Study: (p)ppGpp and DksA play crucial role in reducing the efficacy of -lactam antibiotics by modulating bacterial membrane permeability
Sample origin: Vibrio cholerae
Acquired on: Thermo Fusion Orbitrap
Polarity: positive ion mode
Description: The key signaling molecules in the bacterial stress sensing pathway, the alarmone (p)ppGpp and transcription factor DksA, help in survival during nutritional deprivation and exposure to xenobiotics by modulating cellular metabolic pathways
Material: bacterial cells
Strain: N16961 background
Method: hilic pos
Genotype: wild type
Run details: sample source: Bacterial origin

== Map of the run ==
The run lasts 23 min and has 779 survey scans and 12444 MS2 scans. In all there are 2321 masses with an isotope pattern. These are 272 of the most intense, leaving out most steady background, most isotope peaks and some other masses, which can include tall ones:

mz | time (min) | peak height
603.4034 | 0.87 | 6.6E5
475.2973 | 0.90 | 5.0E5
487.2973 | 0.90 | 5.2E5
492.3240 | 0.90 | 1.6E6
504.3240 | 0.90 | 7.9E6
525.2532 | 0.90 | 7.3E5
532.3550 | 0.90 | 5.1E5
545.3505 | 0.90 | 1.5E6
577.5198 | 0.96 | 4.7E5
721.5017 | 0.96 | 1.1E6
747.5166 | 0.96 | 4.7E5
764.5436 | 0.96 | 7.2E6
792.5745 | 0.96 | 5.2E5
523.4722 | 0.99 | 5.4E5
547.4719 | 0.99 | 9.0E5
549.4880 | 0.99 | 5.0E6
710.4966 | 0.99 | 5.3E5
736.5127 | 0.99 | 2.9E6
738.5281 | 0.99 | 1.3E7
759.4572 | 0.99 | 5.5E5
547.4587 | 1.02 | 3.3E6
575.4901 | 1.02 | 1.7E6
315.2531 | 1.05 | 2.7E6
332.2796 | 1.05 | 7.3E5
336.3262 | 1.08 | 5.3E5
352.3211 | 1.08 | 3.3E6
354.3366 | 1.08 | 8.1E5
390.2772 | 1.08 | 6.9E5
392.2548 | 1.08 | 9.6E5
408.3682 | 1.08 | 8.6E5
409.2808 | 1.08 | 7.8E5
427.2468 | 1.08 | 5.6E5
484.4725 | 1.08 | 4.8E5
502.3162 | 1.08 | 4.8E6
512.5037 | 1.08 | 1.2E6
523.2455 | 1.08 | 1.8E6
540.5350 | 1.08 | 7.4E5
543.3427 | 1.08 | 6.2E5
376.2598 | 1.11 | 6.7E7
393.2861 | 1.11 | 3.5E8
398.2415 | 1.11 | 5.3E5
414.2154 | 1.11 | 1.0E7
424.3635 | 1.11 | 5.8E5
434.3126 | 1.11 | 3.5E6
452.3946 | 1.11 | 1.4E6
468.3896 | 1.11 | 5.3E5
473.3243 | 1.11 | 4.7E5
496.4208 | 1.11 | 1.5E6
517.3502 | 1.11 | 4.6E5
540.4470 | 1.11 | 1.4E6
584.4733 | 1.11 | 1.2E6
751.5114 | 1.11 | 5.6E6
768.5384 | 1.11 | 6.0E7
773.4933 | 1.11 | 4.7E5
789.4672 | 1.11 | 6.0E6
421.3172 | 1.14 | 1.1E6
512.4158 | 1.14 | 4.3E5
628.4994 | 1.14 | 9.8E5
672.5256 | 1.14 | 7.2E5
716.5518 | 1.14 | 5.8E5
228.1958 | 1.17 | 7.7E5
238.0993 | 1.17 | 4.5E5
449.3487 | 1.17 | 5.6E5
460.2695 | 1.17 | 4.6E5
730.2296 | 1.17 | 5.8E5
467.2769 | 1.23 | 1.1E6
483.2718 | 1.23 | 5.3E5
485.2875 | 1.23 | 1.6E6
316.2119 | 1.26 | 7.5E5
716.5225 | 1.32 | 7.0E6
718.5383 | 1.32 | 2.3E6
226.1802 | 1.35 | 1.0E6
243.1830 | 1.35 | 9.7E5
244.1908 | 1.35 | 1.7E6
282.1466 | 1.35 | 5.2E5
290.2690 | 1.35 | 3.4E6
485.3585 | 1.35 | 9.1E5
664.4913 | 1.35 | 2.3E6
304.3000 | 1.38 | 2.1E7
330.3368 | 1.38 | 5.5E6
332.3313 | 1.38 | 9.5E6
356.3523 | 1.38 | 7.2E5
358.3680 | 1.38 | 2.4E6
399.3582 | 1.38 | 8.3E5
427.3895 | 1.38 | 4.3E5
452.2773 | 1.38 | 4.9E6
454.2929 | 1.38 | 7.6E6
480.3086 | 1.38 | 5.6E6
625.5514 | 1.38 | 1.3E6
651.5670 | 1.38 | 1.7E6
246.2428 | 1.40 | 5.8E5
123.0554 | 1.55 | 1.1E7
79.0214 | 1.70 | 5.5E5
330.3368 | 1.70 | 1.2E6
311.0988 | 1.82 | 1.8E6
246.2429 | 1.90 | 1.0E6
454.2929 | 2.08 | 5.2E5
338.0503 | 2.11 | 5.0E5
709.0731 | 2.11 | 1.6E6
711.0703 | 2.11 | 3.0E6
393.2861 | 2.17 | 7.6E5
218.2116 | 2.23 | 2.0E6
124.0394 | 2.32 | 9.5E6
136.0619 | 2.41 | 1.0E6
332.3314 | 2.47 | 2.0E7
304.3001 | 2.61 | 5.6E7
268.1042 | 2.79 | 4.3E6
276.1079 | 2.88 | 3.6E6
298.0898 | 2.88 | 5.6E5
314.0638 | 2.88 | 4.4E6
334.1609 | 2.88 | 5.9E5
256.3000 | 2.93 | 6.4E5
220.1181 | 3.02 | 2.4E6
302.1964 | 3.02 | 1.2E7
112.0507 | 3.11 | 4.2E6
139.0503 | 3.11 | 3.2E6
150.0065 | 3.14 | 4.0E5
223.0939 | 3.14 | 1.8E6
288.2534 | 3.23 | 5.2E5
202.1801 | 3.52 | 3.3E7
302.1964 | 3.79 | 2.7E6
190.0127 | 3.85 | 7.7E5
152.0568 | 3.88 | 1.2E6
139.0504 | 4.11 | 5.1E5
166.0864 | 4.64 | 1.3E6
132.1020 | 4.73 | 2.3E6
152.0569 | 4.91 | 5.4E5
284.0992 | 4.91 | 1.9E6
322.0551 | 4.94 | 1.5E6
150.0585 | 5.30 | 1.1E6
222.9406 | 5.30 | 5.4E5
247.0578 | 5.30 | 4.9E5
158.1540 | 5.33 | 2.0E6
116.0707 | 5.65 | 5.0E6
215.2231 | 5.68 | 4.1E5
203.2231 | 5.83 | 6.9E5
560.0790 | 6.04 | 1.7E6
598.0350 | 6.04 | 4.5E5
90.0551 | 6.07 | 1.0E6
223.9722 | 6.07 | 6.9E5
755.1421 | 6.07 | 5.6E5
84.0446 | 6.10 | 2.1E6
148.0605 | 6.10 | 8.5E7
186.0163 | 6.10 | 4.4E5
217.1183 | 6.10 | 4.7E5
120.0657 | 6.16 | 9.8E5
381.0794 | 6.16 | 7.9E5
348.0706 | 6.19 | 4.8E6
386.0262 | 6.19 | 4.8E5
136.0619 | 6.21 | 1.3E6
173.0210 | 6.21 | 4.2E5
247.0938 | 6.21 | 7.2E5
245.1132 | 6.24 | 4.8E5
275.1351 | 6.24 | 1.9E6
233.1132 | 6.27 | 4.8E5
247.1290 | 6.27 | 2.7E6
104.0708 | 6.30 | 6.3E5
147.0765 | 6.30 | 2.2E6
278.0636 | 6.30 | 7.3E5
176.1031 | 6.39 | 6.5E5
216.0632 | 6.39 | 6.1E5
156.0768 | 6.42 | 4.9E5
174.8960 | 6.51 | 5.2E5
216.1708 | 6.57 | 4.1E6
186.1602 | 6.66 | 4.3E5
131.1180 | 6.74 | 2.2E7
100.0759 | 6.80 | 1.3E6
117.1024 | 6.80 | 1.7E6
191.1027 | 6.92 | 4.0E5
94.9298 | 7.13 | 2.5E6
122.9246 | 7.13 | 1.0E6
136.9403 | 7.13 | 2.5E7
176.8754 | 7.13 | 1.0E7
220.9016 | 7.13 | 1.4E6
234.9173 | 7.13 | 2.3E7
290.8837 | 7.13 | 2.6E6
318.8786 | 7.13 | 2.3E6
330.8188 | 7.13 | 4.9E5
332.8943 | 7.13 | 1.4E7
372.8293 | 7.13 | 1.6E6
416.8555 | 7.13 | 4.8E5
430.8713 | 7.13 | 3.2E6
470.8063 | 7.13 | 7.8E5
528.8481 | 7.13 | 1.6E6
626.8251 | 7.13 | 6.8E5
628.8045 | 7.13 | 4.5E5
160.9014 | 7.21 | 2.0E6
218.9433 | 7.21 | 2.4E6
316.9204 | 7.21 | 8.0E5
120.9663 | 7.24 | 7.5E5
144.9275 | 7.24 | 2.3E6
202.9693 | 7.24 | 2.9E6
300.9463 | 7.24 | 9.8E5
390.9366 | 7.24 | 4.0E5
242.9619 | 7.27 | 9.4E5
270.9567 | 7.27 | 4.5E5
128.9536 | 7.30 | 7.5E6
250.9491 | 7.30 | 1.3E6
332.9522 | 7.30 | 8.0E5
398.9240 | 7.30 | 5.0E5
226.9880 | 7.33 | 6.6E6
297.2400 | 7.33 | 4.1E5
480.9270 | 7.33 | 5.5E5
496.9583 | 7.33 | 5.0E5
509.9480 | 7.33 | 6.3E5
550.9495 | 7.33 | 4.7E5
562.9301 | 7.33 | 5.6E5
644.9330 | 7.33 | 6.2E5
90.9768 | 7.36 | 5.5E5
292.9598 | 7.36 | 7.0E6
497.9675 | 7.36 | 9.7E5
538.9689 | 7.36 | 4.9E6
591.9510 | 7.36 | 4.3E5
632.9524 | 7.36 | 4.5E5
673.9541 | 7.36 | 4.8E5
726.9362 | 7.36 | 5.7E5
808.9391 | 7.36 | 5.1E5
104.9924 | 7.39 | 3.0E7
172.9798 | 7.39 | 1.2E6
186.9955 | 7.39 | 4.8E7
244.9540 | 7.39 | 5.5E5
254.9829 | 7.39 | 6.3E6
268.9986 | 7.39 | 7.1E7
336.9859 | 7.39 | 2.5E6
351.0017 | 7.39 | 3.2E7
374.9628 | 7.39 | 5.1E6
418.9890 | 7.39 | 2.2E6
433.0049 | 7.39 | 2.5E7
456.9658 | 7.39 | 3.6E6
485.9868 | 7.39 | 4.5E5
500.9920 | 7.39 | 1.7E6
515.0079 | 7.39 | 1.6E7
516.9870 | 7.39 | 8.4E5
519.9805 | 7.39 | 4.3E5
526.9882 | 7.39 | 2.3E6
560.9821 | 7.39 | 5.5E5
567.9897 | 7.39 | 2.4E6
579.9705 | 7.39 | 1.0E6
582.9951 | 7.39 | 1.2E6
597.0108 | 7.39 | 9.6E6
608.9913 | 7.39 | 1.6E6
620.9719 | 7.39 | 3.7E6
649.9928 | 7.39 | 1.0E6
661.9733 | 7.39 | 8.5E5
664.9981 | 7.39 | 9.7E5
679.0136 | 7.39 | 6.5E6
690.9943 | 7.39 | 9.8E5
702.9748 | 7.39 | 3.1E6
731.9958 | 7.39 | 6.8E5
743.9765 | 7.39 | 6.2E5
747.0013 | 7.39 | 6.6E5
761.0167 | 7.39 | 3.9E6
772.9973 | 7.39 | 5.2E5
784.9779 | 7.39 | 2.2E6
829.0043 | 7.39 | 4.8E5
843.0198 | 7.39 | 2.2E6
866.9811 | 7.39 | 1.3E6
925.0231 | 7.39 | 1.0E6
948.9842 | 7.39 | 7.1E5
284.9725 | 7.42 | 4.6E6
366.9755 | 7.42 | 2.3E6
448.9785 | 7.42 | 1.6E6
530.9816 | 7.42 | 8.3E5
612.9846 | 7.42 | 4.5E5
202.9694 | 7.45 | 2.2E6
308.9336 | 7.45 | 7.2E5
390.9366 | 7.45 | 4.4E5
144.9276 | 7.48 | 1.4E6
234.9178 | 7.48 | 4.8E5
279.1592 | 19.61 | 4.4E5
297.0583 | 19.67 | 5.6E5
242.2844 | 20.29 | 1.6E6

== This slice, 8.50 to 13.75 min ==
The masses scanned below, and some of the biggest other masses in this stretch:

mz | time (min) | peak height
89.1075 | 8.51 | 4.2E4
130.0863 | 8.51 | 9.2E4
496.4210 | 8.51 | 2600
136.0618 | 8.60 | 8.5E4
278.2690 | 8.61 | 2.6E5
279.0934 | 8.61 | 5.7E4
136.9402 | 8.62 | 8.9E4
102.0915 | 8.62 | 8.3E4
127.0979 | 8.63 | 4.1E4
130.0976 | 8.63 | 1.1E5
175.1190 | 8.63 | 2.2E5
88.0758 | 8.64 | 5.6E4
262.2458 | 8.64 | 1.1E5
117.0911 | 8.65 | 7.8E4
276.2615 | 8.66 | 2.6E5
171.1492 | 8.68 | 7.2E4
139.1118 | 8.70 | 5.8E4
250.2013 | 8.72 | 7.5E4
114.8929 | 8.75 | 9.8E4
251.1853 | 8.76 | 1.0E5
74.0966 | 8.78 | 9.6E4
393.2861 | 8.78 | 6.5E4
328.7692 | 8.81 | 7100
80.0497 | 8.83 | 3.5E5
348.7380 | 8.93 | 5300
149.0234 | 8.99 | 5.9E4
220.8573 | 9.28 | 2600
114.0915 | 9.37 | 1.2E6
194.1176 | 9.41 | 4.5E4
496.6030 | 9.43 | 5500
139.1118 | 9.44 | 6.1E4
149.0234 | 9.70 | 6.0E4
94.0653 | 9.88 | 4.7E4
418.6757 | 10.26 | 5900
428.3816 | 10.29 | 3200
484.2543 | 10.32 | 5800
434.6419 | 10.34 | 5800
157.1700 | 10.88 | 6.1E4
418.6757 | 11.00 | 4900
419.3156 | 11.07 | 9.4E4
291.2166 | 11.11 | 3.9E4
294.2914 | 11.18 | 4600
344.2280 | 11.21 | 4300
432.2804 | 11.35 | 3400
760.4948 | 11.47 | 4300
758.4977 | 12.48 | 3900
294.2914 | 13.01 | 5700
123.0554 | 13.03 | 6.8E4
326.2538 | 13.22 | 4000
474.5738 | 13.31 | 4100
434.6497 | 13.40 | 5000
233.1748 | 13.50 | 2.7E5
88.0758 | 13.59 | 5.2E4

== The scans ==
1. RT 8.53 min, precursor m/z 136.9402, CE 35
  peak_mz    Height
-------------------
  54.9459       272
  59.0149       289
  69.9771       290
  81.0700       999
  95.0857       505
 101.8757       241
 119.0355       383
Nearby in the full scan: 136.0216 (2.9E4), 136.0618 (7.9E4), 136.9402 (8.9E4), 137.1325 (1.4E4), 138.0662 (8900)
Formula: undetermined. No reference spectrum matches.

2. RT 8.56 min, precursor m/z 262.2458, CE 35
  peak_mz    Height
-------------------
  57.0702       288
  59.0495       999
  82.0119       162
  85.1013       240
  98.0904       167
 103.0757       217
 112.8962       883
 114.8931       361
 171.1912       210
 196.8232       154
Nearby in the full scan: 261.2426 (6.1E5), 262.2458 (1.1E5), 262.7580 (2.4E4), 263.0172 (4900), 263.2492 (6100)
Composition C15H33O3+; not identified further. The selected precursor is its M+1 isotope peak.

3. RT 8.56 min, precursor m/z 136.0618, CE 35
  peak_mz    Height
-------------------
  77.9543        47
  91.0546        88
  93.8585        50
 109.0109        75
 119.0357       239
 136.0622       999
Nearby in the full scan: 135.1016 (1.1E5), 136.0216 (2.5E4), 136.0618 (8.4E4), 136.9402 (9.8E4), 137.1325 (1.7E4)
Composition C5H6N5+; not identified further.

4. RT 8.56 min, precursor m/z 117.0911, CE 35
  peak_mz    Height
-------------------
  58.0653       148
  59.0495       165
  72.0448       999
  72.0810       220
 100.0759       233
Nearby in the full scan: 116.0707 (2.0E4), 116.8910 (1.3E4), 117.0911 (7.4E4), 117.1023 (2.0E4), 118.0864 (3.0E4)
Likely formula C6H12O2 ([M+H]+, ion C6H13O2+). Some main peaks are unassigned, so the spectrum may be mixed.

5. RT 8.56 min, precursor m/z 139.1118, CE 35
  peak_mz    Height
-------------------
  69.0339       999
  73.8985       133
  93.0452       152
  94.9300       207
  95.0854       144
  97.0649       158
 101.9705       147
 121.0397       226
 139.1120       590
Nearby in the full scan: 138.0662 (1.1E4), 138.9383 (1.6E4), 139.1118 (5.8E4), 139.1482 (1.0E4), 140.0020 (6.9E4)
Likely formula C9H14O ([M+H]+, ion C9H15O+). This scan alone may not settle the call. (p = 0.78).
Peak formulas, by exact mass:
- 69.0339 C4H5O+ (C5H10 lost)
- 95.0854 C7H11+ (C2H4O lost)
- 97.0649 C6H9O+ (C3H6 lost)
- 139.1120 C9H15O+ precursor
Chance of each structure for C9H14O [M+H]+:
- Isophorone, CC1=CC(=O)CC(C)(C)C1: 0.44
- 3,5,6-trimethylcyclohex-2-en-1-one, CC1=CC(=O)C(C)C(C)C1: 0.04
- not listed: 0.52

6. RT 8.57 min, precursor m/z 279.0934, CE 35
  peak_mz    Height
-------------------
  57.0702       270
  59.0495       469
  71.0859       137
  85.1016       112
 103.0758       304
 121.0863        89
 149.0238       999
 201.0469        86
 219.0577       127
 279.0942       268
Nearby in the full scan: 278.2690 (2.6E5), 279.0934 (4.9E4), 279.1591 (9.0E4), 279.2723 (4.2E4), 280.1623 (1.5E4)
Best ion formula, uncertain: C18H16OP+. Some main peaks are unassigned, so the spectrum may be mixed. The spectrum may be mixed.

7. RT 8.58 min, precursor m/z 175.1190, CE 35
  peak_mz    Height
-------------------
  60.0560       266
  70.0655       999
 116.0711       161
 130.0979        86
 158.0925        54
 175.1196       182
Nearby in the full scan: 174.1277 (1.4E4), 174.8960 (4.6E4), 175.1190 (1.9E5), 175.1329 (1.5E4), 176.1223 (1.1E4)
[M+H]+, C6H14N4O2, N=C(N)NCCCC(N)C(=O)O, Arginine [level 2] Regioisomers cannot be ruled out by MS2. Belongs to Carboxylic acids and derivatives.
Peak formulas, by exact mass:
- 70.0655 C4H8N+ (C2H7N3O2 lost)
- 116.0711 C5H10NO2+ from *CCCC(N)C(=O)O
- 130.0979 C5H12N3O+ (CH3NO lost)
- 158.0925 C6H12N3O2+ (NH3 lost)
- 175.1196 C6H15N4O2+ precursor

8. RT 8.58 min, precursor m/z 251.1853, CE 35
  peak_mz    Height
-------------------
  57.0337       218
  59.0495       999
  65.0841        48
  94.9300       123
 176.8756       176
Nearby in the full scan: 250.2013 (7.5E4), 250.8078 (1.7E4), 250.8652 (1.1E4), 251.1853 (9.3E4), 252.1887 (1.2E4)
Tentatively Tetrapropylene glycol, CC(O)COC(C)COC(C)COC(C)CO (C12H26O5, [M+H]+). (p = 0.53). Likely class: Organooxygen compounds.
Peak formulas, by exact mass:
- 57.0337 C3H5O+
- 59.0495 C3H7O+ (C9H20O4 lost)
Chance of each structure for C12H26O5 [M+H]+:
- Tetrapropylene glycol, CC(O)COC(C)COC(C)COC(C)CO: 0.53
- CC(O)COC(C)COCC(C)OCC(C)O: 0.06
- 1-[2-[2-(2-hydroxypropoxy)propoxy]propoxy]propan-2-ol, CC(O)COCC(C)OCC(C)OCC(C)O: 0.05
- CC(O)COCC(C)OC(C)COCC(C)O: 0.05
- 3-[3-[3-(3-hydroxypropoxy)propoxy]propoxy]propan-1-ol, OCCCOCCCOCCCOCCCO: 0.05
- not listed: 0.26

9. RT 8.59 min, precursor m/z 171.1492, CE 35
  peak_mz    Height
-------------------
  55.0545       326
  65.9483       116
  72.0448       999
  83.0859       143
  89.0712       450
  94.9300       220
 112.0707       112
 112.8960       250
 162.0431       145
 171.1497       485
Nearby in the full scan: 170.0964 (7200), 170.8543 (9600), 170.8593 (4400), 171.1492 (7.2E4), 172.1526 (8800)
Tentatively 3-Cyclohexyl-1,1-dimethylurea, CN(C)C(=O)NC1CCCCC1 (C9H18N2O, [M+H]+). (p = 0.60).
Peak formulas, by exact mass:
- 55.0545 C4H7+ (C5H12N2O lost)
- 72.0448 C3H6NO+ (C6H13N lost)
- 83.0859 C6H11+ (C3H8N2O lost)
- 89.0712 C3H9N2O+ (C6H10 lost)
- 171.1497 C9H19N2O+ precursor
Chance of each structure for C9H18N2O [M+H]+:
- 3-Cyclohexyl-1,1-dimethylurea, CN(C)C(=O)NC1CCCCC1: 0.60
- N,N,4,4,6-pentamethyl-5,6-dihydro-1,3-oxazin-2-amine, CC1CC(C)(C)N=C(N(C)C)O1: 0.05
- not listed: 0.35

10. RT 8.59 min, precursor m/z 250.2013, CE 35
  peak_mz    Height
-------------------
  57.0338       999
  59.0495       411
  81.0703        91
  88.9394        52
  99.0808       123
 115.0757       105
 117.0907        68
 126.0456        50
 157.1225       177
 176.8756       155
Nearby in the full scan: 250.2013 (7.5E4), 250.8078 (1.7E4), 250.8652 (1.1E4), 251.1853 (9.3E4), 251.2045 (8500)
Best ion formula, uncertain: C12H28NO4+. (p = 0.67).
Peak formulas, by exact mass:
- 57.0338 C3H5O+
- 59.0495 C3H7O+ (C9H21NO3 lost)
- 81.0703 C6H9+
- 99.0808 C6H11O+
- 115.0757 C6H11O2+
- 117.0907 C6H13O2+ (C6H15NO2 lost)
- 157.1225 C9H17O2+
Chance of each structure for C12H24O4 [M+NH4]+:
- C=CCOCC(C)OCC(C)OCC(C)O: 0.31
- 2-[2-(2-prop-2-enoxypropoxy)propoxy]propan-1-ol, C=CCOC(C)COC(C)COC(C)CO: 0.05
- not listed: 0.64

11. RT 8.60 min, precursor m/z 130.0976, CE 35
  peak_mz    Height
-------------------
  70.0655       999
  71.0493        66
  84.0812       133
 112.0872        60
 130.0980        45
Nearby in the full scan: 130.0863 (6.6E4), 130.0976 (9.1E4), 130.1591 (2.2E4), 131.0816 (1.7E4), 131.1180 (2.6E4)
Composition C5H12N3O+; not identified further. May be an in-source fragment. (p = 1.00).
Peak formulas, by exact mass:
- 70.0655 C4H8N+ (CH4N2O lost)
- 71.0493 C4H7O+ (CH5N3 lost)
- 112.0872 C5H10N3+ (H2O lost)
- 130.0980 C5H12N3O+ precursor

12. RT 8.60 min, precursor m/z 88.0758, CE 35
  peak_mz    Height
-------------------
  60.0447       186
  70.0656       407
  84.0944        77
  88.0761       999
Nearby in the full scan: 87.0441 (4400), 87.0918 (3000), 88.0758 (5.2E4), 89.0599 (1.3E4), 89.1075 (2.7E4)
Likely formula C4H9NO ([M+H]+, ion C4H10NO+). (p = 0.89).
Peak formulas, by exact mass:
- 60.0447 C2H6NO+ (C2H4 lost)
- 70.0656 C4H8N+ (H2O lost)
- 88.0761 C4H10NO+ precursor
Chance of each structure for C4H9NO [M+H]+:
- 2-aminobut-3-en-2-ol, C=CC(C)(N)O: 0.14
- 1-ethylaziridin-2-ol, CCN1CC1O: 0.07
- 2-(1-Aziridinyl)ethanol, OCCN1CC1: 0.06
- not listed: 0.73

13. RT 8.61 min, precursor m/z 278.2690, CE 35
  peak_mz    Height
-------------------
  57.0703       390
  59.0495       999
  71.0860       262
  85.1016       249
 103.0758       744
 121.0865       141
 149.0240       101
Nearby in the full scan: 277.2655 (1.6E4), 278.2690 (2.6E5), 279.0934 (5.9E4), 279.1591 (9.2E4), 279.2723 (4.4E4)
[M+NH4]+ of C15H32O3; a weak lead is 1-[2-(2-methoxyethoxy)ethoxy]decane, CCCCCCCCCCOCCOCCOC or something close to it. (p = 0.52). Likely class: Organooxygen compounds.
Peak formulas, by exact mass:
- 57.0703 C4H9+
- 59.0495 C3H7O+
- 71.0860 C5H11+
- 85.1016 C6H13+
- 103.0758 C5H11O2+
- 121.0865 C5H13O3+ (C10H23N lost)

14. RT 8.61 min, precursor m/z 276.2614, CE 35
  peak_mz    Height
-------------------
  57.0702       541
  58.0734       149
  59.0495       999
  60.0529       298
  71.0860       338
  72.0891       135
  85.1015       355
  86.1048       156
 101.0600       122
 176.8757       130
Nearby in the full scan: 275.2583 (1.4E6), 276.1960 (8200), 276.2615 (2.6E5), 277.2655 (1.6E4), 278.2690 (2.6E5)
Likely formula C16H34O3 ([M+H]+, ion C16H35O3+). The selected precursor is its M+1 isotope peak. (p = 0.92)

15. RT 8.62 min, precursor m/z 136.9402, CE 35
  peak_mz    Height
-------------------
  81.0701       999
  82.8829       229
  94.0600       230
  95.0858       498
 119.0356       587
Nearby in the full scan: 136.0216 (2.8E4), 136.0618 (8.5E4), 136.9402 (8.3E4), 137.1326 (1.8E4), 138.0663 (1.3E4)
Formula: undetermined. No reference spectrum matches.

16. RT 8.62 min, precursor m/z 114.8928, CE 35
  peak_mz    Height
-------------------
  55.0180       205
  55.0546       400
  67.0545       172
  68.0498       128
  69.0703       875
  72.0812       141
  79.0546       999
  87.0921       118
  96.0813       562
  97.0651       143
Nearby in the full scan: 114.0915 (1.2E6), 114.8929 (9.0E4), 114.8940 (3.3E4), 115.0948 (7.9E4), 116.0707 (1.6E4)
Formula: undetermined. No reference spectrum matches. The spectrum may be mixed.

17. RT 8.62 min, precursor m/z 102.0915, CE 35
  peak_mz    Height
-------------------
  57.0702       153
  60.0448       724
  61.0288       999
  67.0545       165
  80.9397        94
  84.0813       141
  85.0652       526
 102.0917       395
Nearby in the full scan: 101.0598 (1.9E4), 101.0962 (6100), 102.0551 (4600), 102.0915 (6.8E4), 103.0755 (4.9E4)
Composition C5H12NO+; not identified further. (p = 1.00).
Peak formulas, by exact mass:
- 57.0702 C4H9+ (CH3NO lost)
- 60.0448 C2H6NO+ (C3H6 lost)
- 67.0545 C5H7+ (H2O + NH3 lost)
- 84.0813 C5H10N+ (H2O lost)
- 85.0652 C5H9O+ (NH3 lost)
- 102.0917 C5H12NO+ precursor

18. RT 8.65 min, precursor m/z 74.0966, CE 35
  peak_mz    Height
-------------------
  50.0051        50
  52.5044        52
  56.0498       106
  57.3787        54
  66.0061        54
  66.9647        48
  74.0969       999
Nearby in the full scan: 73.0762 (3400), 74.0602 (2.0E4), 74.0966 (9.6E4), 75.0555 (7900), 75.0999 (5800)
Best ion formula, uncertain: C4H12N+.

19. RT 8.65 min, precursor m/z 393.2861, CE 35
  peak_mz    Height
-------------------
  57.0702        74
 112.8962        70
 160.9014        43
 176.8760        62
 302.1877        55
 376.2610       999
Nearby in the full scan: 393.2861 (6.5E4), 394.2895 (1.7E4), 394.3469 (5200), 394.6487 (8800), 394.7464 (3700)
Tentatively CC(C)(C)C(=O)Nc1cc(NC(=O)C(C)(C)C)cc(NC(=O)C(C)(C)C)c1 (C21H33N3O3, [M+NH4]+). (p = 0.55). Likely class: Benzene and substituted derivatives. This scan alone may not settle the call.
Peak formulas, by exact mass:
- 57.0702 C4H9+
- 376.2610 C21H34N3O3+ (NH3 lost)
Chance of each structure for C21H33N3O3 [M+NH4]+:
- CC(C)(C)C(=O)Nc1cc(NC(=O)C(C)(C)C)cc(NC(=O)C(C)(C)C)c1: 0.55
- not listed: 0.45

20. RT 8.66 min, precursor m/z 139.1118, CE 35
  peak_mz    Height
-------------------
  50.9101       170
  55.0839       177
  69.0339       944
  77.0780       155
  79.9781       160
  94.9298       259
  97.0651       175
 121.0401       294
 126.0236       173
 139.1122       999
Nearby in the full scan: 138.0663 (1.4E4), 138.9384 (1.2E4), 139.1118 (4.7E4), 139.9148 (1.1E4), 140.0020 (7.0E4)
Tentatively Isophorone, CC1=CC(=O)CC(C)(C)C1 (C9H14O, [M+H]+).

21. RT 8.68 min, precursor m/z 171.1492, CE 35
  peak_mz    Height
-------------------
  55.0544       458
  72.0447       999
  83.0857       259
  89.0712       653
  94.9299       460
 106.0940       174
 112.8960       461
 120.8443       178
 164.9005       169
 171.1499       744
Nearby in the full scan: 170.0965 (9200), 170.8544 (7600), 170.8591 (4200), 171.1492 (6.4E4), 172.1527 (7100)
Tentatively 3-Cyclohexyl-1,1-dimethylurea, CN(C)C(=O)NC1CCCCC1 (C9H18N2O, [M+H]+). (p = 0.60).
Peak formulas, by exact mass:
- 55.0544 C4H7+ (C5H12N2O lost)
- 72.0447 C3H6NO+ (C6H13N lost)
- 83.0857 C6H11+ (C3H8N2O lost)
- 89.0712 C3H9N2O+ (C6H10 lost)
- 171.1499 C9H19N2O+ precursor
Chance of each structure for C9H18N2O [M+H]+:
- 3-Cyclohexyl-1,1-dimethylurea, CN(C)C(=O)NC1CCCCC1: 0.60
- N,N,4,4,6-pentamethyl-5,6-dihydro-1,3-oxazin-2-amine, CC1CC(C)(C)N=C(N(C)C)O1: 0.05
- not listed: 0.35

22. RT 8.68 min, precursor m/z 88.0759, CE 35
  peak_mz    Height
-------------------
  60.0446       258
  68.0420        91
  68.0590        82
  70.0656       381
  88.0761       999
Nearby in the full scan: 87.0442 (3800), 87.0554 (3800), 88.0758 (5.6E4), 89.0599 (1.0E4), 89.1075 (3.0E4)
Composition C4H10NO+; not identified further. (p = 1.00).
Peak formulas, by exact mass:
- 60.0446 C2H6NO+ (C2H4 lost)
- 70.0656 C4H8N+ (H2O lost)
- 88.0761 C4H10NO+ precursor

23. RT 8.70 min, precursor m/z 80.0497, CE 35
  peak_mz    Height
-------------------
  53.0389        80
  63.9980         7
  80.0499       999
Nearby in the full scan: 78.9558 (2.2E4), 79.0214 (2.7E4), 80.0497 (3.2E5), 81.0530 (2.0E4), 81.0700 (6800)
Composition C5H6N+; not identified further. May be an in-source fragment. (p = 0.98).
Peak formulas, by exact mass:
- 53.0389 C4H5+ (HCN lost)
- 80.0499 C5H6N+ precursor

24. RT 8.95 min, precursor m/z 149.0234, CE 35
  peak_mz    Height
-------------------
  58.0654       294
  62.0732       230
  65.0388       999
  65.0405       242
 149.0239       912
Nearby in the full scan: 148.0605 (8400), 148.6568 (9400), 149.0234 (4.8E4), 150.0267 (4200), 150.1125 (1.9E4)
Composition C8H5O3+; not identified further. May be an in-source fragment. (p = 1.00).
Peak formulas, by exact mass:
- 65.0388 C5H5+ (C3O3 lost)
- 149.0239 C8H5O3+ precursor

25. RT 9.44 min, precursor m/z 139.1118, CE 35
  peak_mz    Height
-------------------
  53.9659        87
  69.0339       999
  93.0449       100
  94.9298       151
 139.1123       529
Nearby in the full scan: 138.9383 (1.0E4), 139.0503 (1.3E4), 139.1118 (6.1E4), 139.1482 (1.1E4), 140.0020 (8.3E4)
Composition C9H15O+; not identified further. (p = 0.98).
Peak formulas, by exact mass:
- 69.0339 C4H5O+ (C5H10 lost)
- 139.1123 C9H15O+ precursor
Chance of each structure for C9H14O [M+H]+:
- Isophorone, CC1=CC(=O)CC(C)(C)C1: 0.12
- 2-pentylfuran, CCCCCc1ccco1: 0.05
- not listed: 0.83

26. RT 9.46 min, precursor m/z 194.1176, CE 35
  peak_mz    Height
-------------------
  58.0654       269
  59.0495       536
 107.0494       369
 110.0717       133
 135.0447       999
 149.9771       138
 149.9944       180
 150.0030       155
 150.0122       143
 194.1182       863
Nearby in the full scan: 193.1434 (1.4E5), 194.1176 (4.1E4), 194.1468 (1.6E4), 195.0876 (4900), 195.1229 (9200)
Composition C11H16NO2+; not identified further. (p = 1.00).
Peak formulas, by exact mass:
- 58.0654 C3H8N+ (C8H8O2 lost)
- 59.0495 C3H7O+ (C8H9NO lost)
- 107.0494 C7H7O+ (C4H9NO lost)
- 135.0447 C8H7O2+ (C3H9N lost)
- 194.1182 C11H16NO2+ precursor
Chance of each structure for C11H16NO2 [M]+:
- (4-carboxyphenyl)methyl-trimethylazanium, C[N+](C)(C)Cc1ccc(C(=O)O)cc1: 0.30
- not listed: 0.70

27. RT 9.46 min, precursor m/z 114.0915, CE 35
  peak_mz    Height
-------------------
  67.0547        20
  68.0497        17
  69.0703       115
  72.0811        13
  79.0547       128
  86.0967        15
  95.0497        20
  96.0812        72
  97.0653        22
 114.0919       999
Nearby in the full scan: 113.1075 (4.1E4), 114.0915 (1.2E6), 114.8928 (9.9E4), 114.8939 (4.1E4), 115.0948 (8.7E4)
Composition C6H12NO+; not identified further. (p = 1.00).
Peak formulas, by exact mass:
- 67.0547 C5H7+ (CH5NO lost)
- 68.0497 C4H6N+ (C2H6O lost)
- 69.0703 C5H9+ (CH3NO lost)
- 72.0811 C4H10N+ (C2H2O lost)
- 79.0547 C6H7+ (H2O + NH3 lost)
- 86.0967 C5H12N+ (CO lost)
- 96.0812 C6H10N+ (H2O lost)
- 97.0653 C6H9O+ (NH3 lost)
- 114.0919 C6H12NO+ precursor

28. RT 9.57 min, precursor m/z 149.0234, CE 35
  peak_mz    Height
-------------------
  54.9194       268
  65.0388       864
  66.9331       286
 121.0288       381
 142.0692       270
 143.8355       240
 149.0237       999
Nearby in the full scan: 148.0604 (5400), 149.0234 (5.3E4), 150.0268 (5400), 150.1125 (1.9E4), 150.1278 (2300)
Composition C8H5O3+; not identified further. (p = 1.00).
Peak formulas, by exact mass:
- 65.0388 C5H5+ (C3O3 lost)
- 121.0288 C7H5O2+ (CO lost)
- 149.0237 C8H5O3+ precursor

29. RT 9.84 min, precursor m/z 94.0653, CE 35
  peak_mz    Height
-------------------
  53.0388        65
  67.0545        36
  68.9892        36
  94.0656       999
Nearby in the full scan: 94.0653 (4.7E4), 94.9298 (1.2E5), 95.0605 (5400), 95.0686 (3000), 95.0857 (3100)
Composition C6H8N+; not identified further. (p = 1.00).
Peak formulas, by exact mass:
- 53.0388 C4H5+ (C2H3N lost)
- 67.0545 C5H7+ (HCN lost)
- 94.0656 C6H8N+ precursor

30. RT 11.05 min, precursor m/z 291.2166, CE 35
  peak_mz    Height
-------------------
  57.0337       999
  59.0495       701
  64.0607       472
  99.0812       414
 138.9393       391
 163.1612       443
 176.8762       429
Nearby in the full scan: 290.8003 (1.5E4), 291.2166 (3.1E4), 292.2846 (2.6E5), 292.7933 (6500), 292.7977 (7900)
Composition C15H31O5+; not identified further. (p = 0.97).
Peak formulas, by exact mass:
- 57.0337 C3H5O+
- 59.0495 C3H7O+
- 99.0812 C6H11O+ (C9H20O4 lost)
Chance of each structure:
- PPG (5), CC(O)COC(C)COC(C)COC(C)COC(C)CO as [M+H-H2O]+: 0.28
- 2-[2-[2-(2-prop-2-enoxypropoxy)propoxy]propoxy]propan-1-ol, C=CCOC(C)COC(C)COC(C)COC(C)CO as [M+H]+: 0.05
- not listed: 0.67

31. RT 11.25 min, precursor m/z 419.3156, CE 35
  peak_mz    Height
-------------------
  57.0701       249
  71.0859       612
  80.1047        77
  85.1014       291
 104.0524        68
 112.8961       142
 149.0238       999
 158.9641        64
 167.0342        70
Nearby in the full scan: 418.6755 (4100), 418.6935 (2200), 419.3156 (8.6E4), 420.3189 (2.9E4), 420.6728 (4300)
Level 4: C26H43O4+.
Peak formulas, by exact mass:
- 57.0701 C4H9+
- 71.0859 C5H11+
- 85.1014 C6H13+
- 149.0238 C8H5O3+
- 167.0342 C8H7O4+

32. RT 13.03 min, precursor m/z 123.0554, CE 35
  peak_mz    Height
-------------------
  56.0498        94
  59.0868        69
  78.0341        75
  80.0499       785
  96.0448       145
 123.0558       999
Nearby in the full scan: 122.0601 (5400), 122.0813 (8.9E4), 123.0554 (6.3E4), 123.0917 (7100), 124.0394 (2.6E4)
Likely formula C6H6N2O ([M+H]+, ion C6H7N2O+). (p = 0.91).
Peak formulas, by exact mass:
- 56.0498 C3H6N+ (C3HNO lost)
- 78.0341 C5H4N+ (CH3NO lost)
- 80.0499 C5H6N+ (HNCO lost)
- 96.0448 C5H6NO+ (HCN lost)
- 123.0558 C6H7N2O+ precursor
Chance of each structure for C6H6N2O [M+H]+:
- Nicotinamide, NC(=O)c1cccnc1: 0.48
- Isonicotinamide, NC(=O)c1ccncc1: 0.20
- not listed: 0.32

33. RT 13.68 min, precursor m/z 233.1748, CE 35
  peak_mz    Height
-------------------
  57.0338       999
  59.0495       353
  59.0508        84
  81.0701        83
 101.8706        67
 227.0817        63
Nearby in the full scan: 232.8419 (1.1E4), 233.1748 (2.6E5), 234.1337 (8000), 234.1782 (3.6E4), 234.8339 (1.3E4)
Composition C12H25O4+; not identified further. (p = 0.98).
Peak formulas, by exact mass:
- 57.0338 C3H5O+ (C9H20O3 lost)
- 59.0495 C3H7O+ (C9H18O3 lost)
- 81.0701 C6H9+
Chance of each structure:
- C=CCOCC(C)OCC(C)OCC(C)O as [M+H]+: 0.05
- Tetrapropylene glycol, CC(O)COC(C)COC(C)COC(C)CO as [M+H-H2O]+: 0.05
- not listed: 0.90

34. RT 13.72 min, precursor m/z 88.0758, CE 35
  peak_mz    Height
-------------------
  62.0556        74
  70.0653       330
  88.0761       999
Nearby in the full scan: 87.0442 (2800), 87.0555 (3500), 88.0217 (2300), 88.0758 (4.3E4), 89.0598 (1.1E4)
Composition C4H10NO+; not identified further. (p = 1.00).
Peak formulas, by exact mass:
- 70.0653 C4H8N+ (H2O lost)
- 88.0761 C4H10NO+ precursor
Chance of each structure for C4H9NO [M+H]+:
- 2-(1-Aziridinyl)ethanol, OCCN1CC1: 0.04
- (1-methylaziridin-2-yl)methanol, CN1CC1CO: 0.04
- 3-aminobut-3-en-2-ol, C=C(N)C(C)O: 0.04
- 2-aminobut-3-en-2-ol, C=CC(C)(N)O: 0.03
- not listed: 0.85

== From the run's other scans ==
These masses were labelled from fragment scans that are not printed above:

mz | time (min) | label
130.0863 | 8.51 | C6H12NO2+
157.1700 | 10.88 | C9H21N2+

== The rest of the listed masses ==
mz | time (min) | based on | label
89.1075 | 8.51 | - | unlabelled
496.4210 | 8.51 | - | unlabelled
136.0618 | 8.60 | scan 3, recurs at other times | probably C5H6N5+ (perhaps background, or a peak's tail)
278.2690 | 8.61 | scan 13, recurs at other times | tentatively 1-[2-(2-methoxyethoxy)ethoxy]decane or an isomer, C15H32O3 [M+NH4]+, usually a lab contaminant (perhaps background, or a peak's tail)
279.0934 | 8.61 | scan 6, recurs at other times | tentatively C18H16OP+ (the spectrum may be mixed) (perhaps background, or a peak's tail)
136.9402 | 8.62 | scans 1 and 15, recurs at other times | unlabelled (perhaps background, or a peak's tail)
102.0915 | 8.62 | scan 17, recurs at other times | C5H12NO+ (perhaps background, or a peak's tail)
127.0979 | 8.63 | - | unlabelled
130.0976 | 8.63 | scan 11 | C5H12N3O+
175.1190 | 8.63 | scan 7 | putatively Arginine, C6H14N4O2 [M+H]+
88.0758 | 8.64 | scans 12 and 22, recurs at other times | probably C4H9NO [M+H]+ (perhaps background, or a peak's tail)
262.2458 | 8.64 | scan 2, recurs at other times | perhaps an isotope peak of C15H33O3+ (perhaps background, or a peak's tail)
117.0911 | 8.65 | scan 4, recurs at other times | probably C6H12O2 [M+H]+ (the spectrum may be mixed) (perhaps background, or a peak's tail)
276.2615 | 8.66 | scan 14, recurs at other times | perhaps an isotope peak of C16H35O3+ (perhaps background, or a peak's tail)
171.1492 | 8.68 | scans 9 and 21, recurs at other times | tentatively 3-Cyclohexyl-1,1-dimethylurea, C9H18N2O [M+H]+ (perhaps background, or a peak's tail)
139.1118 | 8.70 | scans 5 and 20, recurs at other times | tentatively Isophorone, C9H14O [M+H]+ (perhaps background, or a peak's tail)
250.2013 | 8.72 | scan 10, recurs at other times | tentatively C12H28NO4+ (perhaps background, or a peak's tail)
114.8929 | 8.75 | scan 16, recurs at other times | unlabelled (perhaps background, or a peak's tail)
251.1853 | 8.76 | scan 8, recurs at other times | tentatively Tetrapropylene glycol, C12H26O5 [M+H]+, usually a lab contaminant (perhaps background, or a peak's tail)
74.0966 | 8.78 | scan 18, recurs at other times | tentatively C4H12N+ (perhaps background, or a peak's tail)
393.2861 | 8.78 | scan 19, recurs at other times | tentatively CC(C)(C)C(=O)Nc1cc(NC(=O)C(C)(C)C)cc(NC(=O)C(C)(C)C)c1, C21H33N3O3 [M+NH4]+, usually a lab contaminant (perhaps background, or a peak's tail)
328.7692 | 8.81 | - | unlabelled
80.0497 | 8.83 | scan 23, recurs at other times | C5H6N+ (perhaps background, or a peak's tail)
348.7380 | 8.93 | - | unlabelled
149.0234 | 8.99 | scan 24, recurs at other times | C8H5O3+ (perhaps background, or a peak's tail)
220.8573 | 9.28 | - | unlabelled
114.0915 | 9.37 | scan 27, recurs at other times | C6H12NO+ (perhaps background, or a peak's tail)
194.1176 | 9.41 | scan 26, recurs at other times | C11H16NO2+ (perhaps background, or a peak's tail)
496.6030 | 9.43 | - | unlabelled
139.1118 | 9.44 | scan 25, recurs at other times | C9H15O+ (perhaps background, or a peak's tail)
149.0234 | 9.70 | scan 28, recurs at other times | C8H5O3+ (perhaps background, or a peak's tail)
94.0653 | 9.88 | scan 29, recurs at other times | C6H8N+ (perhaps background, or a peak's tail)
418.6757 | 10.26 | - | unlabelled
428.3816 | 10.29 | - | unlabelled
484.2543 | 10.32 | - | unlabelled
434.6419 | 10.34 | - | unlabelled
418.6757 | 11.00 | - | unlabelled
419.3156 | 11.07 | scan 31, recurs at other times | C26H43O4+ (perhaps background, or a peak's tail)
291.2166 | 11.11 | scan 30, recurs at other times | C15H31O5+ (perhaps background, or a peak's tail)
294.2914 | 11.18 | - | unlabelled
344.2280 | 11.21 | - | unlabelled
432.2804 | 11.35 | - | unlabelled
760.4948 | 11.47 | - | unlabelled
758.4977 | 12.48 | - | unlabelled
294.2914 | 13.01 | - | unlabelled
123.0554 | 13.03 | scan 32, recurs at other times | probably C6H6N2O [M+H]+ (perhaps background, or a peak's tail)
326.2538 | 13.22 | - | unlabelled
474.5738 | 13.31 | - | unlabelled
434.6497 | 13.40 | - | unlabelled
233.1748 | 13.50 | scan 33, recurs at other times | C12H25O4+ (perhaps background, or a peak's tail)
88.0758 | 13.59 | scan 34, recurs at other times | C4H10NO+ (perhaps background, or a peak's tail)